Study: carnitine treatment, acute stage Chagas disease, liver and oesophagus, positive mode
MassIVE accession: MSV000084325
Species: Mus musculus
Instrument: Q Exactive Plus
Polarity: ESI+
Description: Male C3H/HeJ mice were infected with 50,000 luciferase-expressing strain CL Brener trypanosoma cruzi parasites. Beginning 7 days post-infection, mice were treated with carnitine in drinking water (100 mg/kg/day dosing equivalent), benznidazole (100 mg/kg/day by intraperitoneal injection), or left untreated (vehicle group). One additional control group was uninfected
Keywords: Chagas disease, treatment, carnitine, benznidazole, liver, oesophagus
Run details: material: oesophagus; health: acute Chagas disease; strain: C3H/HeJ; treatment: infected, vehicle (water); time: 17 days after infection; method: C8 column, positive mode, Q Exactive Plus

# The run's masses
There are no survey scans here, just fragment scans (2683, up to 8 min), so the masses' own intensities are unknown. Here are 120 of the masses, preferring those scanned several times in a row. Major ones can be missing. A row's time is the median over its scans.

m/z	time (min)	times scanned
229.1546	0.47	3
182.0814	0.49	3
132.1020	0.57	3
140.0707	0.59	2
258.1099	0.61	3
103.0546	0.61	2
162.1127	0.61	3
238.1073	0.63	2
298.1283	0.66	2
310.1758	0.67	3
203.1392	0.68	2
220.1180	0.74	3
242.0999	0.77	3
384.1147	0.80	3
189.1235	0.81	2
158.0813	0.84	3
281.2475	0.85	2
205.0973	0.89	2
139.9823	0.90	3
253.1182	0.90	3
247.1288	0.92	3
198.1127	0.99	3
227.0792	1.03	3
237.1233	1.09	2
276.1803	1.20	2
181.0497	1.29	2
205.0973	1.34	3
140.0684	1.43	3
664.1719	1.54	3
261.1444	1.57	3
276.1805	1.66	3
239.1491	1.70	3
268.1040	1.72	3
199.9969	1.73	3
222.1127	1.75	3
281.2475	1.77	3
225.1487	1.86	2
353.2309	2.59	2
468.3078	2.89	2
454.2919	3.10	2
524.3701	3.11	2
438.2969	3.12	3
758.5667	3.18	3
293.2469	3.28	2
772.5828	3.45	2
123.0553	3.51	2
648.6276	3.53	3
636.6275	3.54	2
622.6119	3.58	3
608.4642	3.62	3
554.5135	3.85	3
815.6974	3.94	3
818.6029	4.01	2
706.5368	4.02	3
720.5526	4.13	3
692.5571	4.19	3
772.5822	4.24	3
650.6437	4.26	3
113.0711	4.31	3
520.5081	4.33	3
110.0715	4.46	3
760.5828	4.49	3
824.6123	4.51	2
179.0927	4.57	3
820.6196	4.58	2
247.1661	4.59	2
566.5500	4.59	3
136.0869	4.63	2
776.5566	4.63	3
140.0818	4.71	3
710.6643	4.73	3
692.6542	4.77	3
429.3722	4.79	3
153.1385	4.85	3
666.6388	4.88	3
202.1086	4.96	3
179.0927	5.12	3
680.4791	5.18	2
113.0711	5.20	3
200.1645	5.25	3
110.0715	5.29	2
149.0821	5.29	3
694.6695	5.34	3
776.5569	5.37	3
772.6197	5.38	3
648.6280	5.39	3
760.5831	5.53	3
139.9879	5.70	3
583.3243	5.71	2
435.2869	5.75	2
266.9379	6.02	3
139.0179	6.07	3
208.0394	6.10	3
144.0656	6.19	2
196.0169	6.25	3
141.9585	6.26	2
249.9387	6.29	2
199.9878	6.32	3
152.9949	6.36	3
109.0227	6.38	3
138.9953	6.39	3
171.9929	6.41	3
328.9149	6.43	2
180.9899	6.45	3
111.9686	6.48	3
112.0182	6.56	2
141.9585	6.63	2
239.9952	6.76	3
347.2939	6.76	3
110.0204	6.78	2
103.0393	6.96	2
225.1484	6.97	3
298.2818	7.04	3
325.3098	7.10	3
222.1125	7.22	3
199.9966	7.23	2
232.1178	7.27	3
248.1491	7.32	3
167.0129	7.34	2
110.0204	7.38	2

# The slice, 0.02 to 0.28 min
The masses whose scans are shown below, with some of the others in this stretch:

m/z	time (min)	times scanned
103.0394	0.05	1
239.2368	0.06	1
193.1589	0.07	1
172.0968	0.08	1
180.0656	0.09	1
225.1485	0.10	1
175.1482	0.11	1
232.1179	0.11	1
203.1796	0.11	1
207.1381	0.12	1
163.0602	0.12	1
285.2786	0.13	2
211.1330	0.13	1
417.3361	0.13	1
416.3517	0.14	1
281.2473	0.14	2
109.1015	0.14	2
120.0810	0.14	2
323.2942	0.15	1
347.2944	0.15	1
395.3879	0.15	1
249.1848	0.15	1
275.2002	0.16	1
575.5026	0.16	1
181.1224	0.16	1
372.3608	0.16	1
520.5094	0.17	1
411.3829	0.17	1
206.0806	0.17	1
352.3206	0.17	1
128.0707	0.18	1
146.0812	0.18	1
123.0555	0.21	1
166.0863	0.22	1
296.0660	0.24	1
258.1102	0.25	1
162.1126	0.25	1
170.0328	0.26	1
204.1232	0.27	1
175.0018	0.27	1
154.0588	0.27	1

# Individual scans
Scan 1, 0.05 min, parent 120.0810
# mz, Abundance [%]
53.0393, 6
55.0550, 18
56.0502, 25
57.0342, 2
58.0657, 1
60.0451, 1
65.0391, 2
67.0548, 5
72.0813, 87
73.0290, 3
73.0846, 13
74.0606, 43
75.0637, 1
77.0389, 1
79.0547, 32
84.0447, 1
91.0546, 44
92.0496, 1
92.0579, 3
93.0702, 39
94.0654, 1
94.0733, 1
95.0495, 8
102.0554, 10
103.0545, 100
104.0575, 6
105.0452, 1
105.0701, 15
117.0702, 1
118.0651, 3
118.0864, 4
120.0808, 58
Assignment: Composition C8H10N+; not identified further.
Assigned peaks: m/z 120.0808 C8H10N+ precursor; m/z 103.0545 C8H7+ (NH3 lost); m/z 93.0702 C7H9+ (HCN lost); m/z 91.0546 C7H7+ (CH3N lost); m/z 79.0547 C6H7+ (C2H3N lost); m/z 67.0548 C5H7+ (C3H3N lost); m/z 56.0502 C3H6N+ (C5H4 lost); m/z 55.0550 C4H7+ (C4H3N lost); m/z 53.0393 C4H5+ (C4H5N lost)

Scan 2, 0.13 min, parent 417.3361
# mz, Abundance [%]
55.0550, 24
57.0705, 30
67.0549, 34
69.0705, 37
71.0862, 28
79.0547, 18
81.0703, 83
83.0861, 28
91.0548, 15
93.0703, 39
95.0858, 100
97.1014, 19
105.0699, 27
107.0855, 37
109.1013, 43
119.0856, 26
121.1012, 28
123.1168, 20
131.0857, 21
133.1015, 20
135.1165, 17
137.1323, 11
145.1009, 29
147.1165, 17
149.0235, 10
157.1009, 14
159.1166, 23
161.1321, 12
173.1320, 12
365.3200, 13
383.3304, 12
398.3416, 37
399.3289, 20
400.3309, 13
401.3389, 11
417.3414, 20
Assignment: Composition C27H45O3+; not identified further.
Assigned peaks: m/z 417.3414 C27H45O3+ precursor; m/z 173.1320 C13H17+; m/z 161.1321 C12H17+; m/z 159.1166 C12H15+; m/z 157.1009 C12H13+; m/z 149.0235 C8H5O3+; m/z 147.1165 C11H15+; m/z 145.1009 C11H13+; m/z 137.1323 C10H17+; m/z 135.1165 C10H15+; m/z 133.1015 C10H13+; m/z 131.0857 C10H11+; m/z 123.1168 C9H15+; m/z 121.1012 C9H13+; m/z 119.0856 C9H11+; m/z 109.1013 C8H13+; m/z 107.0855 C8H11+; m/z 105.0699 C8H9+; m/z 97.1014 C7H13+; m/z 95.0858 C7H11+; m/z 93.0703 C7H9+; m/z 91.0548 C7H7+; m/z 83.0861 C6H11+; m/z 81.0703 C6H9+; m/z 79.0547 C6H7+; m/z 71.0862 C5H11+; m/z 69.0705 C5H9+; m/z 67.0549 C5H7+; m/z 57.0705 C4H9+; m/z 55.0550 C4H7+

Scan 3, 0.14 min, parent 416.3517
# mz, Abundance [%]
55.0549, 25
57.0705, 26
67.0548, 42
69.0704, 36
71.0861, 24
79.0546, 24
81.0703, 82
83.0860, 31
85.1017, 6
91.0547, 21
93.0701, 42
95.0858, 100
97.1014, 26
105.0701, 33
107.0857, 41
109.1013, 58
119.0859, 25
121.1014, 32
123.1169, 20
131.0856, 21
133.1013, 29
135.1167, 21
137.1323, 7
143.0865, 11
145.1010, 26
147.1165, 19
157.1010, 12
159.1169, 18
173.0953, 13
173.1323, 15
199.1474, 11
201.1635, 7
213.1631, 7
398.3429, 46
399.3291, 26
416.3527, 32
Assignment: Composition C27H46NO2+; not identified further.
Assigned peaks: m/z 416.3527 C27H46NO2+ precursor; m/z 398.3429 C27H44NO+ (H2O lost); m/z 213.1631 C16H21+; m/z 201.1635 C15H21+; m/z 173.1323 C13H17+; m/z 159.1169 C12H15+; m/z 157.1010 C12H13+; m/z 147.1165 C11H15+; m/z 145.1010 C11H13+; m/z 143.0865 C11H11+; m/z 137.1323 C10H17+; m/z 135.1167 C10H15+; m/z 133.1013 C10H13+; m/z 131.0856 C10H11+; m/z 123.1169 C9H15+; m/z 121.1014 C9H13+; m/z 119.0859 C9H11+; m/z 109.1013 C8H13+; m/z 107.0857 C8H11+; m/z 105.0701 C8H9+; m/z 97.1014 C7H13+; m/z 95.0858 C7H11+; m/z 93.0701 C7H9+; m/z 91.0547 C7H7+; m/z 85.1017 C6H13+; m/z 83.0860 C6H11+; m/z 81.0703 C6H9+; m/z 79.0546 C6H7+; m/z 71.0861 C5H11+; m/z 69.0704 C5H9+; m/z 67.0548 C5H7+; m/z 57.0705 C4H9+; m/z 55.0549 C4H7+

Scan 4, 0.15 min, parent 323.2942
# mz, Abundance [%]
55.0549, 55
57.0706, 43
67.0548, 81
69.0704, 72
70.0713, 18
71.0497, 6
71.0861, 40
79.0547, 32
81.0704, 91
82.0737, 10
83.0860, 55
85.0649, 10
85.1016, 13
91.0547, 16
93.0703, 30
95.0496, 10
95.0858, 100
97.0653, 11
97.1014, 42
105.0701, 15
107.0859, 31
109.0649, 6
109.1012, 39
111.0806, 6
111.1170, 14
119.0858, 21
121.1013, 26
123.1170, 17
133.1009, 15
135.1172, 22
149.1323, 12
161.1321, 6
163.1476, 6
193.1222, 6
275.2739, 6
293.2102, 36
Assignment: Composition C21H39O2+; not identified further.
Assigned peaks: m/z 275.2739 C20H35+ (CH4O2 lost); m/z 163.1476 C12H19+; m/z 161.1321 C12H17+; m/z 149.1323 C11H17+; m/z 135.1172 C10H15+; m/z 133.1009 C10H13+; m/z 123.1170 C9H15+; m/z 121.1013 C9H13+; m/z 119.0858 C9H11+; m/z 111.1170 C8H15+; m/z 111.0806 C7H11O+; m/z 109.1012 C8H13+; m/z 109.0649 C7H9O+; m/z 107.0859 C8H11+; m/z 105.0701 C8H9+; m/z 97.1014 C7H13+; m/z 97.0653 C6H9O+; m/z 95.0858 C7H11+; m/z 95.0496 C6H7O+; m/z 93.0703 C7H9+; m/z 91.0547 C7H7+; m/z 85.1016 C6H13+; m/z 85.0649 C5H9O+; m/z 83.0860 C6H11+; m/z 81.0704 C6H9+; m/z 79.0547 C6H7+; m/z 71.0861 C5H11+; m/z 71.0497 C4H7O+; m/z 69.0704 C5H9+; m/z 67.0548 C5H7+; m/z 57.0706 C4H9+; m/z 55.0549 C4H7+

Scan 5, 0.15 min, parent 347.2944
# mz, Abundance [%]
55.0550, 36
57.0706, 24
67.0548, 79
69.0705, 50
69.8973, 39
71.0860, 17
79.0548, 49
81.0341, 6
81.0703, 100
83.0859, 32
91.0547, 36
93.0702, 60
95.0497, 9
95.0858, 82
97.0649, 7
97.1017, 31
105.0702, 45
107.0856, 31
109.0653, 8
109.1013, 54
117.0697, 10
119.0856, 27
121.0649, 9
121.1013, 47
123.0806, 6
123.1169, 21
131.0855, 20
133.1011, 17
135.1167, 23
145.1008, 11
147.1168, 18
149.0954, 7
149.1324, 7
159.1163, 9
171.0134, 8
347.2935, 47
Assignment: Composition C23H39O2+; not identified further.
Assigned peaks: m/z 347.2935 C23H39O2+ precursor; m/z 159.1163 C12H15+; m/z 149.1324 C11H17+; m/z 149.0954 C10H13O+; m/z 147.1168 C11H15+; m/z 145.1008 C11H13+; m/z 135.1167 C10H15+; m/z 133.1011 C10H13+; m/z 131.0855 C10H11+; m/z 123.1169 C9H15+; m/z 123.0806 C8H11O+; m/z 121.1013 C9H13+; m/z 121.0649 C8H9O+; m/z 119.0856 C9H11+; m/z 117.0697 C9H9+; m/z 109.1013 C8H13+; m/z 109.0653 C7H9O+; m/z 107.0856 C8H11+; m/z 105.0702 C8H9+; m/z 97.1017 C7H13+; m/z 97.0649 C6H9O+; m/z 95.0858 C7H11+; m/z 95.0497 C6H7O+; m/z 93.0702 C7H9+; m/z 91.0547 C7H7+; m/z 83.0859 C6H11+; m/z 81.0703 C6H9+; m/z 81.0341 C5H5O+; m/z 79.0548 C6H7+; m/z 71.0860 C5H11+; m/z 69.0705 C5H9+; m/z 67.0548 C5H7+; m/z 57.0706 C4H9+; m/z 55.0550 C4H7+

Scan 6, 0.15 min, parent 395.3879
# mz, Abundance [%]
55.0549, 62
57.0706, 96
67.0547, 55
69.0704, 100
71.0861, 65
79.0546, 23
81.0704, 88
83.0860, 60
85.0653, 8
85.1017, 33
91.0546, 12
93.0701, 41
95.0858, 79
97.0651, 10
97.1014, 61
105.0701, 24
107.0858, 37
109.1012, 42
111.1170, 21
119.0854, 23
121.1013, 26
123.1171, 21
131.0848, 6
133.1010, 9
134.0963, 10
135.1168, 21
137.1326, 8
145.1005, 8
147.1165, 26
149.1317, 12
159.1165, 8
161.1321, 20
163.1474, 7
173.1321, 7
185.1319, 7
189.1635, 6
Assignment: Composition C26H51O2+; not identified further.
Assigned peaks: m/z 189.1635 C14H21+; m/z 161.1321 C12H17+; m/z 147.1165 C11H15+; m/z 137.1326 C10H17+; m/z 135.1168 C10H15+; m/z 133.1010 C10H13+; m/z 123.1171 C9H15+; m/z 121.1013 C9H13+; m/z 119.0854 C9H11+; m/z 111.1170 C8H15+; m/z 109.1012 C8H13+; m/z 107.0858 C8H11+; m/z 105.0701 C8H9+; m/z 97.1014 C7H13+; m/z 97.0651 C6H9O+; m/z 95.0858 C7H11+; m/z 93.0701 C7H9+; m/z 91.0546 C7H7+; m/z 85.1017 C6H13+; m/z 85.0653 C5H9O+; m/z 83.0860 C6H11+; m/z 81.0704 C6H9+; m/z 79.0546 C6H7+; m/z 71.0861 C5H11+; m/z 69.0704 C5H9+; m/z 67.0547 C5H7+; m/z 57.0706 C4H9+; m/z 55.0549 C4H7+

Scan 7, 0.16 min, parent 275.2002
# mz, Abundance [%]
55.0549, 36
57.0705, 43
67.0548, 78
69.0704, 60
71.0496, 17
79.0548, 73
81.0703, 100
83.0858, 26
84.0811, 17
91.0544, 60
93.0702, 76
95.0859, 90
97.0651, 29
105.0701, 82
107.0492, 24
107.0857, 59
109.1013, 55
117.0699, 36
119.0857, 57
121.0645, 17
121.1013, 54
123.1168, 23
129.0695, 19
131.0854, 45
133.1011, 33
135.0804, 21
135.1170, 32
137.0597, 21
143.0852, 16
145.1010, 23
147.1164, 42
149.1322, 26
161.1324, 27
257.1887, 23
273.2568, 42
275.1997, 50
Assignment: The ion is best explained as C18H27O2+.
Assigned peaks: m/z 275.1997 C18H27O2+ precursor; m/z 161.1324 C12H17+; m/z 149.1322 C11H17+; m/z 147.1164 C11H15+; m/z 145.1010 C11H13+; m/z 143.0852 C11H11+; m/z 137.0597 C8H9O2+; m/z 135.1170 C10H15+; m/z 135.0804 C9H11O+; m/z 133.1011 C10H13+; m/z 131.0854 C10H11+; m/z 129.0695 C10H9+; m/z 123.1168 C9H15+; m/z 121.1013 C9H13+; m/z 121.0645 C8H9O+; m/z 119.0857 C9H11+; m/z 117.0699 C9H9+; m/z 109.1013 C8H13+; m/z 107.0857 C8H11+; m/z 107.0492 C7H7O+; m/z 105.0701 C8H9+; m/z 97.0651 C6H9O+; m/z 95.0859 C7H11+; m/z 93.0702 C7H9+; m/z 91.0544 C7H7+; m/z 83.0858 C6H11+; m/z 81.0703 C6H9+; m/z 79.0548 C6H7+; m/z 71.0496 C4H7O+; m/z 69.0704 C5H9+; m/z 67.0548 C5H7+; m/z 57.0705 C4H9+; m/z 55.0549 C4H7+

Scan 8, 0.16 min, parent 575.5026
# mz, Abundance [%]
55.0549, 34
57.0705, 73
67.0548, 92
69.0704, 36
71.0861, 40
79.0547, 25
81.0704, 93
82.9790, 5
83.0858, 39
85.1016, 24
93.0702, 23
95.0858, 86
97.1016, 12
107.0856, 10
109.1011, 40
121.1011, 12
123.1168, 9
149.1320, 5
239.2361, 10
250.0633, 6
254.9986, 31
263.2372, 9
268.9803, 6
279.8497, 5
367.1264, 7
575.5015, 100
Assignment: Ion C37H67O4+, likely [M+H-H2O]+ of C37H68O5; structure open. Class: Glycerolipids.
Assigned peaks: m/z 575.5015 C37H67O4+ precursor; m/z 263.2372 C18H31O+; m/z 149.1320 C11H17+; m/z 123.1168 C9H15+; m/z 121.1011 C9H13+; m/z 109.1011 C8H13+; m/z 107.0856 C8H11+; m/z 97.1016 C7H13+; m/z 95.0858 C7H11+; m/z 93.0702 C7H9+; m/z 85.1016 C6H13+; m/z 83.0858 C6H11+; m/z 81.0704 C6H9+; m/z 79.0547 C6H7+; m/z 71.0861 C5H11+; m/z 69.0704 C5H9+; m/z 67.0548 C5H7+; m/z 57.0705 C4H9+; m/z 55.0549 C4H7+

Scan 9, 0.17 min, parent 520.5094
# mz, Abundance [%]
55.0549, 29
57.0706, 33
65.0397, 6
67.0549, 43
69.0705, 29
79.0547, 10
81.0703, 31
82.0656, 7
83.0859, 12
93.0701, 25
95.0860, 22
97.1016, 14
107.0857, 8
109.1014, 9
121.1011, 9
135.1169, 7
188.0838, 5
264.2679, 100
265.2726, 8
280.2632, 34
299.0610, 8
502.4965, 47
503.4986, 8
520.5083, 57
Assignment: ceramide; Cer 18:1;O2/16:0; C34H67NO3; [M+H-H2O]+.
Assigned peaks: m/z 520.5083 C34H66NO2+ precursor; m/z 280.2632 C18H34NO+; m/z 264.2679 C18H34N+; m/z 135.1169 C10H15+; m/z 121.1011 C9H13+; m/z 109.1014 C8H13+; m/z 107.0857 C8H11+; m/z 97.1016 C7H13+; m/z 95.0860 C7H11+; m/z 93.0701 C7H9+; m/z 83.0859 C6H11+; m/z 82.0656 C5H8N+; m/z 81.0703 C6H9+; m/z 79.0547 C6H7+; m/z 69.0705 C5H9+; m/z 67.0549 C5H7+; m/z 57.0706 C4H9+; m/z 55.0549 C4H7+

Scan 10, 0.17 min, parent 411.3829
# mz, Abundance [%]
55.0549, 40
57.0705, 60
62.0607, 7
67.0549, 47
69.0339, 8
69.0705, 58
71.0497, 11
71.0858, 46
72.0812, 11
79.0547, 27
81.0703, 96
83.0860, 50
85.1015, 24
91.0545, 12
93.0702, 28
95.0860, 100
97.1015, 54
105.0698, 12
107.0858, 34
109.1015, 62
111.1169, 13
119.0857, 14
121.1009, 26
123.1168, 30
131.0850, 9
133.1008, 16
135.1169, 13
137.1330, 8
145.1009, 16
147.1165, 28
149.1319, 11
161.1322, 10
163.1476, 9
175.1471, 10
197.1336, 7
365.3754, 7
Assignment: Composition C26H51O3+; not identified further.
Assigned peaks: m/z 163.1476 C12H19+; m/z 161.1322 C12H17+; m/z 149.1319 C11H17+; m/z 147.1165 C11H15+; m/z 145.1009 C11H13+; m/z 137.1330 C10H17+; m/z 135.1169 C10H15+; m/z 133.1008 C10H13+; m/z 131.0850 C10H11+; m/z 123.1168 C9H15+; m/z 121.1009 C9H13+; m/z 119.0857 C9H11+; m/z 111.1169 C8H15+; m/z 109.1015 C8H13+; m/z 107.0858 C8H11+; m/z 105.0698 C8H9+; m/z 97.1015 C7H13+; m/z 95.0860 C7H11+; m/z 93.0702 C7H9+; m/z 91.0545 C7H7+; m/z 85.1015 C6H13+; m/z 83.0860 C6H11+; m/z 81.0703 C6H9+; m/z 79.0547 C6H7+; m/z 71.0858 C5H11+; m/z 71.0497 C4H7O+; m/z 69.0705 C5H9+; m/z 69.0339 C4H5O+; m/z 67.0549 C5H7+; m/z 57.0705 C4H9+; m/z 55.0549 C4H7+

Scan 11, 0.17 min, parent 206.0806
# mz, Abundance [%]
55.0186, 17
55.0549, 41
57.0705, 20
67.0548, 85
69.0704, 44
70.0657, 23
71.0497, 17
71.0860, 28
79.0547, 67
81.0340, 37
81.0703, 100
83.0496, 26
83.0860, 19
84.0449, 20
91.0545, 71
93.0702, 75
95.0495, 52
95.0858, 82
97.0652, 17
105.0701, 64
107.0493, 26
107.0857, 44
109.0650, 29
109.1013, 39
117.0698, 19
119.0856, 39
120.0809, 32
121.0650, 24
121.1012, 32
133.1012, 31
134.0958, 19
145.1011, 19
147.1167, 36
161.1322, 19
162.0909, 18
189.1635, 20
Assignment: Best ion formula, uncertain: C11H12NO3+. The call may need more than this one scan.
Assigned peaks: m/z 162.0909 C10H12NO+ (CO2 lost); m/z 134.0958 C9H12N+ (C2O3 lost); m/z 121.0650 C8H9O+ (C3H3NO2 lost); m/z 120.0809 C8H10N+ (C3H2O3 lost); m/z 119.0856 C9H11+ (C2HNO3 lost); m/z 117.0698 C9H9+ (C2H3NO3 lost); m/z 109.0650 C7H9O+ (C4H3NO2 lost); m/z 107.0857 C8H11+ (C3HNO3 lost); m/z 107.0493 C7H7O+ (C4H5NO2 lost); m/z 105.0701 C8H9+; m/z 97.0652 C6H9O+; m/z 95.0495 C6H7O+; m/z 93.0702 C7H9+; m/z 91.0545 C7H7+; m/z 84.0449 C4H6NO+; m/z 83.0496 C5H7O+; m/z 81.0703 C6H9+; m/z 81.0340 C5H5O+; m/z 79.0547 C6H7+; m/z 71.0497 C4H7O+; m/z 70.0657 C4H8N+; m/z 69.0704 C5H9+; m/z 67.0548 C5H7+; m/z 55.0549 C4H7+; m/z 55.0186 C3H3O+

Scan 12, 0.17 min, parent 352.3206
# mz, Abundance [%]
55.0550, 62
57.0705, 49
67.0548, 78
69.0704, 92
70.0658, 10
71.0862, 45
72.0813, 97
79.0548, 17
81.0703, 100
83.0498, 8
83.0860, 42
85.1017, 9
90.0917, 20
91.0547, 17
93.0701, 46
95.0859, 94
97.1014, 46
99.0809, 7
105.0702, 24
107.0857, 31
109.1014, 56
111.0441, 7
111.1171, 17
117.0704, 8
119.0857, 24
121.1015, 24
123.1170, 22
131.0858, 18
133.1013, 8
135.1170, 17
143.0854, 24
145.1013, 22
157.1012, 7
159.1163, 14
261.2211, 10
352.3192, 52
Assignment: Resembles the [M+H]+ spectrum of FA 20:2 amide of tyramine (m/z 428.3523); the precursor differs by -C6H4. That gives C22H41NO2 ([M+H]+). Treat the relationship as a lead only.
Assigned peaks: m/z 352.3192 C22H42NO2+ precursor; m/z 159.1163 C12H15+; m/z 145.1013 C11H13+; m/z 135.1170 C10H15+; m/z 133.1013 C10H13+; m/z 123.1170 C9H15+; m/z 121.1015 C9H13+; m/z 119.0857 C9H11+; m/z 111.1171 C8H15+; m/z 109.1014 C8H13+; m/z 107.0857 C8H11+; m/z 105.0702 C8H9+; m/z 99.0809 C6H11O+; m/z 97.1014 C7H13+; m/z 95.0859 C7H11+; m/z 93.0701 C7H9+; m/z 91.0547 C7H7+; m/z 85.1017 C6H13+; m/z 83.0860 C6H11+; m/z 83.0498 C5H7O+; m/z 81.0703 C6H9+; m/z 71.0862 C5H11+; m/z 69.0704 C5H9+; m/z 67.0548 C5H7+; m/z 57.0705 C4H9+; m/z 55.0550 C4H7+

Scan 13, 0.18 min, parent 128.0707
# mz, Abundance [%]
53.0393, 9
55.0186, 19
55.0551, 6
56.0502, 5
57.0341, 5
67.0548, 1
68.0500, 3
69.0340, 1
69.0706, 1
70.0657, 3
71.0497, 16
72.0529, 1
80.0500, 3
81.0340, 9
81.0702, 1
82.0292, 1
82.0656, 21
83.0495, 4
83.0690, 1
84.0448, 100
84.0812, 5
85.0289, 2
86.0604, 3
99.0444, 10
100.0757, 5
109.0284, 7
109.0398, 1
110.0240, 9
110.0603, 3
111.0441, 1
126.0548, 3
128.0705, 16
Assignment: Composition C6H10NO2+; not identified further.
Assigned peaks: m/z 128.0705 C6H10NO2+ precursor; m/z 100.0757 C5H10NO+ (CO lost); m/z 99.0444 C5H7O2+ (CH3N lost); m/z 84.0812 C5H10N+ (CO2 lost); m/z 84.0448 C4H6NO+ (C2H4O lost); m/z 82.0656 C5H8N+ (CH2O2 lost); m/z 81.0340 C5H5O+ (CH5NO lost); m/z 71.0497 C4H7O+ (C2H3NO lost); m/z 57.0341 C3H5O+ (C3H5NO lost); m/z 56.0502 C3H6N+ (C3H4O2 lost); m/z 55.0551 C4H7+ (C2H3NO2 lost); m/z 55.0186 C3H3O+ (C3H7NO lost); m/z 53.0393 C4H5+ (C2H5NO2 lost)

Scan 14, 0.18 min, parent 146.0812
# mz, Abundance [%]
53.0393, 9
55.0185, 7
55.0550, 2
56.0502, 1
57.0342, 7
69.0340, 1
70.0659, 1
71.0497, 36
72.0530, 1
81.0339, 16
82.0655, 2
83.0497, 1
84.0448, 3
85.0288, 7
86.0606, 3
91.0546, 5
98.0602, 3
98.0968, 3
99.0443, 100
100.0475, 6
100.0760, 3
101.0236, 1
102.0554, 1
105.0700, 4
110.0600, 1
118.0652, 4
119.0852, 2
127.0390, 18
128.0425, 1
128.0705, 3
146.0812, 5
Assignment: Composition C6H12NO3+; not identified further.
Assigned peaks: m/z 146.0812 C6H12NO3+ precursor; m/z 99.0443 C5H7O2+ (CH5NO lost); m/z 85.0288 C4H5O2+ (C2H7NO lost); m/z 81.0339 C5H5O+; m/z 71.0497 C4H7O+ (C2H5NO2 lost); m/z 57.0342 C3H5O+ (C3H7NO2 lost); m/z 55.0185 C3H3O+ (C3H9NO2 lost); m/z 53.0393 C4H5+ (C2H7NO3 lost)

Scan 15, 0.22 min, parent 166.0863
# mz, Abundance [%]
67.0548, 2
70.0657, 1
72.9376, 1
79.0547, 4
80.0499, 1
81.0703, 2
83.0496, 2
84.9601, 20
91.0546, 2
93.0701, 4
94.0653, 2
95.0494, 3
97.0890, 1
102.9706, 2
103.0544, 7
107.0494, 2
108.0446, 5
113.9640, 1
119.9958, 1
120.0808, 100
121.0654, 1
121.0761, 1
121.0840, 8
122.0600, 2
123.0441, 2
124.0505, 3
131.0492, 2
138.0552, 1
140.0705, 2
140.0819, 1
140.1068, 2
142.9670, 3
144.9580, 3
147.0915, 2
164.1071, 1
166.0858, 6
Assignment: Ion C9H12NO2+, likely [M+H]+ of C9H11NO2; structure open.
Possible structures for C9H11NO2 [M+H]+ (probability): Phenylalanine, NC(Cc1ccccc1)C(=O)O 49%; something else 51%
Assigned peaks: m/z 166.0858 C9H12NO2+ precursor; m/z 120.0808 C8H10N+ (CH2O2 lost); m/z 108.0446 C6H6NO+ (C3H6O lost); m/z 103.0544 C8H7+ (CH5NO2 lost); m/z 79.0547 C6H7+ (C3H5NO2 lost)

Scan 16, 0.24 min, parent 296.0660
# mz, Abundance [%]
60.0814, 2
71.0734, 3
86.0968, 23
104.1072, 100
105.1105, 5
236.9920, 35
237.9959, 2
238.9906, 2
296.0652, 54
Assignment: Best structure, with high confidence: Glycero-3-phosphocholine, C[N+](C)(C)CCOP(=O)([O-])OCC(O)CO (C8H20NO6P, [M+K]+). Class: Glycerophospholipids.
Possible structures for C8H20NO6P [M+K]+ (probability): Glycero-3-phosphocholine, C[N+](C)(C)CCOP(=O)([O-])OCC(O)CO 95%; something else 5%
Assigned peaks: m/z 296.0652 C8H20KNO6P+ precursor; m/z 236.9920 C5H11KO6P+ from *CCOP(=O)([O-])OCC(O)CO; m/z 104.1072 C5H14NO+ choline; m/z 86.0968 C5H12N+

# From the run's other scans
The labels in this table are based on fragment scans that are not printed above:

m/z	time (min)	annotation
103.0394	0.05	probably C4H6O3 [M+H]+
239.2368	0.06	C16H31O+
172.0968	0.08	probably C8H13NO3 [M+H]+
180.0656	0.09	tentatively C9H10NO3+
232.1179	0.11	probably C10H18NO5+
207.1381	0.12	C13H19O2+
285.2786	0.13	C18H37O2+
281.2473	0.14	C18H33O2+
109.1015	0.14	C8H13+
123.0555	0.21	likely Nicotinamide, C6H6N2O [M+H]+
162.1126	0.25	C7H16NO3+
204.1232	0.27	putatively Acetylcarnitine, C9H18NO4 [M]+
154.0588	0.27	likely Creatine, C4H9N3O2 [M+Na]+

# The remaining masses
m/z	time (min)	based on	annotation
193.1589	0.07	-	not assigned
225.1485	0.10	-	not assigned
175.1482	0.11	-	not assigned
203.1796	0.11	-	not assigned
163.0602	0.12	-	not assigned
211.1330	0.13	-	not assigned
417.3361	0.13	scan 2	C27H45O3+
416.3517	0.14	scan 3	C27H46NO2+
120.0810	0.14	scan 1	C8H10N+
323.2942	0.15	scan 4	C21H39O2+
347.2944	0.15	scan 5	C23H39O2+
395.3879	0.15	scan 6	C26H51O2+
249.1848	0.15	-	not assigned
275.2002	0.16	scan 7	C18H27O2+
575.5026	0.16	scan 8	probably C37H68O5 [M+H-H2O]+
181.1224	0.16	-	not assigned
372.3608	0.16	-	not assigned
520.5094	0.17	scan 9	Cer 18:1;O2/16:0, C34H67NO3 [M+H-H2O]+
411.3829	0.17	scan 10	C26H51O3+
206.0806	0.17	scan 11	tentatively C11H12NO3+
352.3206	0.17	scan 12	probably C22H41NO2 [M+H]+
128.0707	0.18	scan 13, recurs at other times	C6H10NO2+ (perhaps background, or a peak's tail)
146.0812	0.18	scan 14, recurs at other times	C6H12NO3+ (perhaps background, or a peak's tail)
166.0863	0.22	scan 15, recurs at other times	probably C9H11NO2 [M+H]+ (perhaps background, or a peak's tail)
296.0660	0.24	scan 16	Glycero-3-phosphocholine, C8H20NO6P [M+K]+
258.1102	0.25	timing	probably [M+H]+ of the molecule that gives 296.0660 (Glycero-3-phosphocholine)
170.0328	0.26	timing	probably [M+K]+ of the molecule that gives 154.0588 (likely Creatine)
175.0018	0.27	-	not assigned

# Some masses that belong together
- At 0.24 min, 2 masses probably come from one molecule, Glycero-3-phosphocholine (C8H20NO6P): 296.0660 [M+K]+ and 258.1102 [M+H]+.
- At 0.27 min, 2 masses probably come from one molecule, likely Creatine (C4H9N3O2): 154.0588 [M+Na]+ and 170.0328 [M+K]+.